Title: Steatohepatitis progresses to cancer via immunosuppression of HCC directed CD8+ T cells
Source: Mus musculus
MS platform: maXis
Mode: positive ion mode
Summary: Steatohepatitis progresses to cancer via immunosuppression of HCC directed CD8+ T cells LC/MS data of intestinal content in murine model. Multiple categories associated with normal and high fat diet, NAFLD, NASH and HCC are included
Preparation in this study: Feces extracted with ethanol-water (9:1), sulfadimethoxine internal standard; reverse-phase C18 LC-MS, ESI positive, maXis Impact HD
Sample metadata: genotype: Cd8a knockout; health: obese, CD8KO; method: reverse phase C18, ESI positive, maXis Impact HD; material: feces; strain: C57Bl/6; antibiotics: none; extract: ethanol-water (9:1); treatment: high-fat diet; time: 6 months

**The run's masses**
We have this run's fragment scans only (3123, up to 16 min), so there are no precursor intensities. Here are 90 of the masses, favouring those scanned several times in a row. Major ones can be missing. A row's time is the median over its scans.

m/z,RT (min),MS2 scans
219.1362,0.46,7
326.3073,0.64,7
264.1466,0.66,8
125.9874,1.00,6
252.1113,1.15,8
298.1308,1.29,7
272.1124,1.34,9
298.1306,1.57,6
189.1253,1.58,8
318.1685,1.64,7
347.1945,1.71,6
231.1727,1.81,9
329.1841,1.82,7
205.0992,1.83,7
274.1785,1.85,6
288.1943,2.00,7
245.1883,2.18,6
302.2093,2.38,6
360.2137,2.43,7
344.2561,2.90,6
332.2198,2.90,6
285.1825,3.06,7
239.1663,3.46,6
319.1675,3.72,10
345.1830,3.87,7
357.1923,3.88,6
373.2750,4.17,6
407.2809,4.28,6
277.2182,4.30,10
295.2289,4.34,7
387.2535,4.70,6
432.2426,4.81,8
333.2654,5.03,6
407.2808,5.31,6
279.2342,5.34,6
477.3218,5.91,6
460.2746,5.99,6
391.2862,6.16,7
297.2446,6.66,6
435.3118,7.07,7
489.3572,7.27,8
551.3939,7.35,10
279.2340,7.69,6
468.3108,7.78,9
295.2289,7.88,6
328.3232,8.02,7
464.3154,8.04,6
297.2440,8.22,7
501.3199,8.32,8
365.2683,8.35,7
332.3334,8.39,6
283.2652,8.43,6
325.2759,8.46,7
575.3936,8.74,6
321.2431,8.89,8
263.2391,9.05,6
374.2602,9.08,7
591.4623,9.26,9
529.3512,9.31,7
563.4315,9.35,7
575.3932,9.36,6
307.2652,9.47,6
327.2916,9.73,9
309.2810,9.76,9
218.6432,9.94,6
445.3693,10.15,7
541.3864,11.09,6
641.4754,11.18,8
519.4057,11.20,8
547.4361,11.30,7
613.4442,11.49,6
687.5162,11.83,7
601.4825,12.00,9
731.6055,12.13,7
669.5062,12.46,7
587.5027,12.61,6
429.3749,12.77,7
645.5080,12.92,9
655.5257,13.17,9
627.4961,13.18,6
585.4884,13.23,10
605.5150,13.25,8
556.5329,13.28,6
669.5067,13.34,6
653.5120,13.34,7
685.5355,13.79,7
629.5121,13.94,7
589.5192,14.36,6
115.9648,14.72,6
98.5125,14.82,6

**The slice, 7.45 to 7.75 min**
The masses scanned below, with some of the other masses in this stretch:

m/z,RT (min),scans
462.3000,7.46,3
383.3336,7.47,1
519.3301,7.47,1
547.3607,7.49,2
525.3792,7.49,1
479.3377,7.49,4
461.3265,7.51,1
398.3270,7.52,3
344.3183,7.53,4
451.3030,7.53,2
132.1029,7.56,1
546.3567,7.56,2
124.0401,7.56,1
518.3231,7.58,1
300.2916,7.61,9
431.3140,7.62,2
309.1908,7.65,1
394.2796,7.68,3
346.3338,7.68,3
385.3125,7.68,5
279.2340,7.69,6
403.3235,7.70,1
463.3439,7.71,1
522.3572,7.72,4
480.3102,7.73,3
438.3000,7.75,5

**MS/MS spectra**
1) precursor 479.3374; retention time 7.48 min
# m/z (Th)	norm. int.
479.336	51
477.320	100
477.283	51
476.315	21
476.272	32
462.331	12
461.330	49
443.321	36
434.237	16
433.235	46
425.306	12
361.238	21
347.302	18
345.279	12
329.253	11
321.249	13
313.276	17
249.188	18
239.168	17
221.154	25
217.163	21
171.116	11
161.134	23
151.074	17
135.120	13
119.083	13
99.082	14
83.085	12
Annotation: Best ion formula, uncertain: C28H47O6+.

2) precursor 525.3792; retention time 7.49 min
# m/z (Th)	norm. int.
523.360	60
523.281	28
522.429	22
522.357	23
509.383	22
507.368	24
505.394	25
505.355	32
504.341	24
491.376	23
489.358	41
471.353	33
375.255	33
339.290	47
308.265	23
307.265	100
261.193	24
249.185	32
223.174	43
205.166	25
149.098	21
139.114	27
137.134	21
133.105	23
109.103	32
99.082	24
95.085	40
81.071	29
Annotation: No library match. No formula scored well. Mass differences fit H2O to 507.368, 2 H2O to 489.358. Small ions: 139.114 C9H15O+, 137.134 C10H17+, 109.103 C8H13+, 81.071 C6H9+.

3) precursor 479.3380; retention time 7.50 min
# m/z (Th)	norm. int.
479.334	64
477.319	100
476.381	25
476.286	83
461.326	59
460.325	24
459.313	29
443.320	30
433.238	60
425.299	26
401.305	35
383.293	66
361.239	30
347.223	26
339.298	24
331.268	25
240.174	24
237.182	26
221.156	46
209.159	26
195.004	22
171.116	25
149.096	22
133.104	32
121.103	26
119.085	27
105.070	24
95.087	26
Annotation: Best ion formula, uncertain: C28H47O6+.
Peak assignments:
- 95.087: C7H11+
- 105.070: C8H9+
- 119.085: C9H11+
- 121.103: C9H13+
- 149.096: C10H13O+
- 171.116: C13H15+
- 221.156: C14H21O2+
- 331.268: C22H35O2+
- 347.223: C21H31O4+
- 361.239: C22H33O4+
- 383.293: C26H39O2+
- 401.305: C26H41O3+ loss of C2H6O3
- 443.320: C28H43O4+ loss of 2 H2O
- 461.326: C28H45O5+ loss of H2O
- 479.334: C28H47O6+ (precursor)

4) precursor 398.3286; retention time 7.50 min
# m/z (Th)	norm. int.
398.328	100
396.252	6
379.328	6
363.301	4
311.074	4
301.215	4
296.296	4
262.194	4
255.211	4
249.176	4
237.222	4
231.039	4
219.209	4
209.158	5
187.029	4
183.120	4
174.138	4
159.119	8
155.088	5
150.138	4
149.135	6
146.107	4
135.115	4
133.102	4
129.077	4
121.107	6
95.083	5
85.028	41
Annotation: Best ion formula, uncertain: C23H44NO4+. Likely class: Fatty Acyls.
Peak assignments:
- 85.028: C4H5O2+
- 133.102: C10H13+
- 159.119: C12H15+
- 237.222: C16H29O+
- 296.296: C19H38NO+
- 398.328: C23H44NO4+ (precursor)

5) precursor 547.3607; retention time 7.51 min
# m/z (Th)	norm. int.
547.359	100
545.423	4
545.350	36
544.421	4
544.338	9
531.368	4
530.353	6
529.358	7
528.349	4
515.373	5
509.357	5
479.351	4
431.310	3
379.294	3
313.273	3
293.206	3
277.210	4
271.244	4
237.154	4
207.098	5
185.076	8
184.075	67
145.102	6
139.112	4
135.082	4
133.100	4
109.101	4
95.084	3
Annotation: Best ion formula, uncertain: C28H53NO7P+. The selected precursor is its M+1 isotope peak.

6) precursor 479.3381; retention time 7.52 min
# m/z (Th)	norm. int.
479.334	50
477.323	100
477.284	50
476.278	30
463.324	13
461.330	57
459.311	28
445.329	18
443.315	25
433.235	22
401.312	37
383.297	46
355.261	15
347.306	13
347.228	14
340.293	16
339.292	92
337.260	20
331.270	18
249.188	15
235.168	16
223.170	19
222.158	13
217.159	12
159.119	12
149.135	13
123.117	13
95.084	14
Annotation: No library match. No formula scored well. Mass differences fit H2O to 461.330, 2 H2O to 443.315.

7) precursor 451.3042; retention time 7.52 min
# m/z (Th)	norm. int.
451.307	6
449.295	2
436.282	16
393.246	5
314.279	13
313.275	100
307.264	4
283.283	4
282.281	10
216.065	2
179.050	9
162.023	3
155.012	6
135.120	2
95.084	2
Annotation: Best ion formula, uncertain: C22H45NO6P+. The selected precursor is its M+1 isotope peak.

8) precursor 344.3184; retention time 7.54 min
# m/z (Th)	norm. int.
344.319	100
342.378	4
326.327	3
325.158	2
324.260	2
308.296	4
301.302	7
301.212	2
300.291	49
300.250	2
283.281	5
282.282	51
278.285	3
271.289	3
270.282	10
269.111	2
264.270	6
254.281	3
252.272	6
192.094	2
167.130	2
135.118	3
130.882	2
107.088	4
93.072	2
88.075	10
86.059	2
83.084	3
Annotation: C20H42NO3+; most likely C20H41NO3 as [M+H]+. No structure assigned.
Possible structures for C20H41NO3 [M+H]+ (probability):
- 4-(hydroxymethyl)-2-methyl-6-tetradecyl-1,3-oxazinan-5-ol, CCCCCCCCCCCCCCC1OC(C)NC(CO)C1O 0.10
- other 0.90
Peak assignments:
- 86.059: C4H8NO+
- 88.075: C4H10NO+
- 93.072: C7H9+
- 135.118: C10H15+
- 252.272: C17H34N+ loss of C3H8O3
- 264.270: C18H34N+
- 270.282: C17H36NO+ loss of C3H6O2
- 278.285: C19H36N+
- 282.282: C18H36NO+ loss of C2H6O2
- 300.291: C18H38NO2+ loss of C2H4O
- 308.296: C20H38NO+ loss of 2 H2O
- 344.319: C20H42NO3+ (precursor)

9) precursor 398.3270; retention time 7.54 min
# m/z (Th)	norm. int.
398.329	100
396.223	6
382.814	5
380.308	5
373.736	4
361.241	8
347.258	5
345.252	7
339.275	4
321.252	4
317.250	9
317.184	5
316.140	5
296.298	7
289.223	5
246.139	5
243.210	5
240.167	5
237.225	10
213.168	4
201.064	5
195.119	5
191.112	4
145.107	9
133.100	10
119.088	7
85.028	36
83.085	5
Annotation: Best ion formula, uncertain: C23H44NO4+.

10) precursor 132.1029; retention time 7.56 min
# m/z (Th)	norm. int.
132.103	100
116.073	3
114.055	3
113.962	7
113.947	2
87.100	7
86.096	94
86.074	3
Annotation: C6H14NO2+; most likely C6H13NO2 as [M+H]+. No structure assigned. Likely class: Carboxylic acids and derivatives.
Peak assignments:
- 86.096: C5H12N+ loss of CH2O2
- 132.103: C6H14NO2+ (precursor)

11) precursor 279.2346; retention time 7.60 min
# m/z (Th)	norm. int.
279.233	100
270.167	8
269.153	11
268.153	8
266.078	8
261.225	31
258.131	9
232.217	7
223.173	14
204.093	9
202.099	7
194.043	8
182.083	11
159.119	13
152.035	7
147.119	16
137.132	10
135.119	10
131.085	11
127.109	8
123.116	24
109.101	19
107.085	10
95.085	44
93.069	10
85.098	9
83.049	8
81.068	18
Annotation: Best ion formula, uncertain: C18H31O2+.

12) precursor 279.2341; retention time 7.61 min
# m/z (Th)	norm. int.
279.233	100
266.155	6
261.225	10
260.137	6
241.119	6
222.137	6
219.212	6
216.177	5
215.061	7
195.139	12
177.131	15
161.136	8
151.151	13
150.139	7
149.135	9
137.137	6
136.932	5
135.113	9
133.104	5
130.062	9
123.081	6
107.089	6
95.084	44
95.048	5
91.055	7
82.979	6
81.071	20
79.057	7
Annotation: Best ion formula, uncertain: C18H31O2+.

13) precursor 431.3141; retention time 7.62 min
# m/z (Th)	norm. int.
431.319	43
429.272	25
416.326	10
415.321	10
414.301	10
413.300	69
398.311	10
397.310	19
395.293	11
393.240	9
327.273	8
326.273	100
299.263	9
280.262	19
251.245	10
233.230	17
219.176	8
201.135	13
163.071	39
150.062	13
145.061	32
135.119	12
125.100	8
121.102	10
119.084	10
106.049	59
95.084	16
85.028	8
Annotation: Best ion formula, uncertain: C22H43N2O6+.
Peak assignments:
- 85.028: C4H5O2+
- 106.049: C3H8NO3+
- 119.084: C4H11N2O2+
- 121.102: C9H13+
- 135.119: C10H15+
- 145.061: C5H9N2O3+
- 163.071: C5H11N2O4+
- 219.176: C15H23O+
- 280.262: C18H34NO+
- 326.273: C19H36NO3+
- 395.293: C22H39N2O4+ loss of 2 H2O
- 413.300: C22H41N2O5+ loss of H2O
- 431.319: C22H43N2O6+ (precursor)

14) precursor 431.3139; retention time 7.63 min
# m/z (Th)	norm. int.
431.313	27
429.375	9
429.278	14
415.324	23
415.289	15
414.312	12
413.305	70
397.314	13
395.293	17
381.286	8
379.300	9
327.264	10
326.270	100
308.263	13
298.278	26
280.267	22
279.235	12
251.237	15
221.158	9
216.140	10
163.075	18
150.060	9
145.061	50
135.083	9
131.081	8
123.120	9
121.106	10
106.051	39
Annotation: C22H43N2O6+; most likely C22H42N2O6 as [M+H]+. No structure assigned. Likely class: Carboxylic acids and derivatives.
Possible structures for C22H42N2O6 [M+H]+ (probability):
- N-3-hydroxy-13-methyl-hexadecanoyl glycyl-serine, CC(C)CCCCCCCCCCCC(O)CC(=O)NCC(=O)NC(CO)C(=O)O 0.46
- CCCCCCCCCCCCCCC(O)CC(=O)NCC(=O)NC(CO)C(=O)O (in silico) 0.04
- other 0.50
Peak assignments:
- 106.051: C3H8NO3+
- 131.081: C5H11N2O2+
- 145.061: C5H9N2O3+
- 216.140: C14H18NO+
- 251.237: C17H31O+
- 279.235: C18H31O2+
- 280.267: C18H34NO+
- 298.278: C18H36NO2+
- 308.263: C19H34NO2+
- 326.270: C19H36NO3+
- 327.264: C18H35N2O3+
- 395.293: C22H39N2O4+ loss of 2 H2O
- 413.305: C22H41N2O5+ loss of H2O
- 431.313: C22H43N2O6+ (precursor)

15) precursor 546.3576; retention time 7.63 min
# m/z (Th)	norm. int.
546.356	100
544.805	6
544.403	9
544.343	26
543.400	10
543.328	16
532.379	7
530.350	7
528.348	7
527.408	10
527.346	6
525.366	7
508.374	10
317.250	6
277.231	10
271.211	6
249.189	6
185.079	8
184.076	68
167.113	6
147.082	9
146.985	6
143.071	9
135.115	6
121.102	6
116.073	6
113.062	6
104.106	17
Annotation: Tentatively the lipid LPC 20:3 (C28H52NO7P, [M+H]+).
Peak assignments:
- 104.106: C5H14NO+
- 121.102: C9H13+
- 143.071: C7H11O3+
- 146.985: C4H4O4P+
- 147.082: C10H11O+
- 317.250: C21H33O2+
- 528.348: C28H51NO6P+ loss of H2O
- 546.356: C28H53NO7P+ (precursor)

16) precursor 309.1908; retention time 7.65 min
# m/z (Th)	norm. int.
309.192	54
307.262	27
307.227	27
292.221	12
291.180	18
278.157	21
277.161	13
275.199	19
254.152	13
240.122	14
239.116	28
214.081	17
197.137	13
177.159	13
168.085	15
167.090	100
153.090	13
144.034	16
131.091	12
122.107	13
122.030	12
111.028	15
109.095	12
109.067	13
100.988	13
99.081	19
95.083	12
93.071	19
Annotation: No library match. Ranked ion formulas (unconfirmed): C18H29O2S+, score 0.10. Mass differences fit H2O to 291.180. Small ions: 109.067 C7H9O+, 93.071 C7H9+.

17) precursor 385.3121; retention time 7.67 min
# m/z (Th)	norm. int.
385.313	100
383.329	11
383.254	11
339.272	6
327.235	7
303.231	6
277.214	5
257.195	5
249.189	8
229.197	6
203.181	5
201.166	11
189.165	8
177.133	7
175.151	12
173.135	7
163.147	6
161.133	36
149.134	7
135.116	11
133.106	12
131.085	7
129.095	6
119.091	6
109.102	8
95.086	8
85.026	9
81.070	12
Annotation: Ion formula C26H41O2+; adduct and structure open. Likely class: Steroids and steroid derivatives.
Peak assignments:
- 81.070: C6H9+
- 95.086: C7H11+
- 109.102: C8H13+
- 131.085: C10H11+
- 135.116: C10H15+
- 149.134: C11H17+
- 161.133: C12H17+
- 173.135: C13H17+
- 189.165: C14H21+
- 201.166: C15H21+
- 203.181: C15H23+
- 229.197: C17H25+
- 249.189: C16H25O2+
- 303.231: C20H31O2+ loss of C6H10
- 327.235: C22H31O2+ loss of C4H10
- 339.272: C24H35O+ loss of C2H6O
- 385.313: C26H41O2+ (precursor)

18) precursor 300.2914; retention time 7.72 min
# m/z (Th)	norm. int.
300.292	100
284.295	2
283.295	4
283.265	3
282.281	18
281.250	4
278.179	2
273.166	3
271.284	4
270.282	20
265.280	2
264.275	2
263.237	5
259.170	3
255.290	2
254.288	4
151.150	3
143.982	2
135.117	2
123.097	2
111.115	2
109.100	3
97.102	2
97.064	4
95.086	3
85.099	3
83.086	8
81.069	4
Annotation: Ion formula C18H38NO2+; adduct and structure open.
Peak assignments:
- 81.069: C6H9+
- 83.086: C6H11+
- 95.086: C7H11+
- 97.102: C7H13+
- 135.117: C10H15+
- 151.150: C11H19+
- 254.288: C17H36N+ loss of CH2O2
- 270.282: C17H36NO+ loss of CH2O
- 282.281: C18H36NO+ loss of H2O
- 283.265: C18H35O2+ loss of NH3
- 300.292: C18H38NO2+ (precursor)

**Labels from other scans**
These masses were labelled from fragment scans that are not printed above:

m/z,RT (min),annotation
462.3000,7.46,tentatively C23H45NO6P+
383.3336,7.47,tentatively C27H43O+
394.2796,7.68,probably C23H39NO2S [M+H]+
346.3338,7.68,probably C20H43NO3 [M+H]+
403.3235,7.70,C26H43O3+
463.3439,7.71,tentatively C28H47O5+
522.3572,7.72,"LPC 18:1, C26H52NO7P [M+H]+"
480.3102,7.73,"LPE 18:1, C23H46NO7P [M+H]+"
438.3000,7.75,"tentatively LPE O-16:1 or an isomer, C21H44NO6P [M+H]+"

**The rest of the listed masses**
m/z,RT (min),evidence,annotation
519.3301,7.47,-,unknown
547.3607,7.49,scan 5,perhaps an isotope peak of C28H53NO7P+
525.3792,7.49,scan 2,unknown
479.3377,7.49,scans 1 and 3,tentatively C28H47O6+
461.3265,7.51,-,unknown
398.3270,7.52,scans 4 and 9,tentatively C23H44NO4+
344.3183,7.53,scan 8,probably C20H41NO3 [M+H]+
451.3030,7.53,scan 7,perhaps an isotope peak of C22H45NO6P+
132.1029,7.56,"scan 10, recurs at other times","probably C6H13NO2 [M+H]+ (perhaps background, or a peak's tail)"
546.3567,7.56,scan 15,"tentatively LPC 20:3, C28H52NO7P [M+H]+"
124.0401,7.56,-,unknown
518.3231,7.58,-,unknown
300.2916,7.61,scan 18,C18H38NO2+
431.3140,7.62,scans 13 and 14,probably C22H42N2O6 [M+H]+
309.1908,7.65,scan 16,unknown
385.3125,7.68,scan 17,C26H41O2+
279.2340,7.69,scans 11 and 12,tentatively C18H31O2+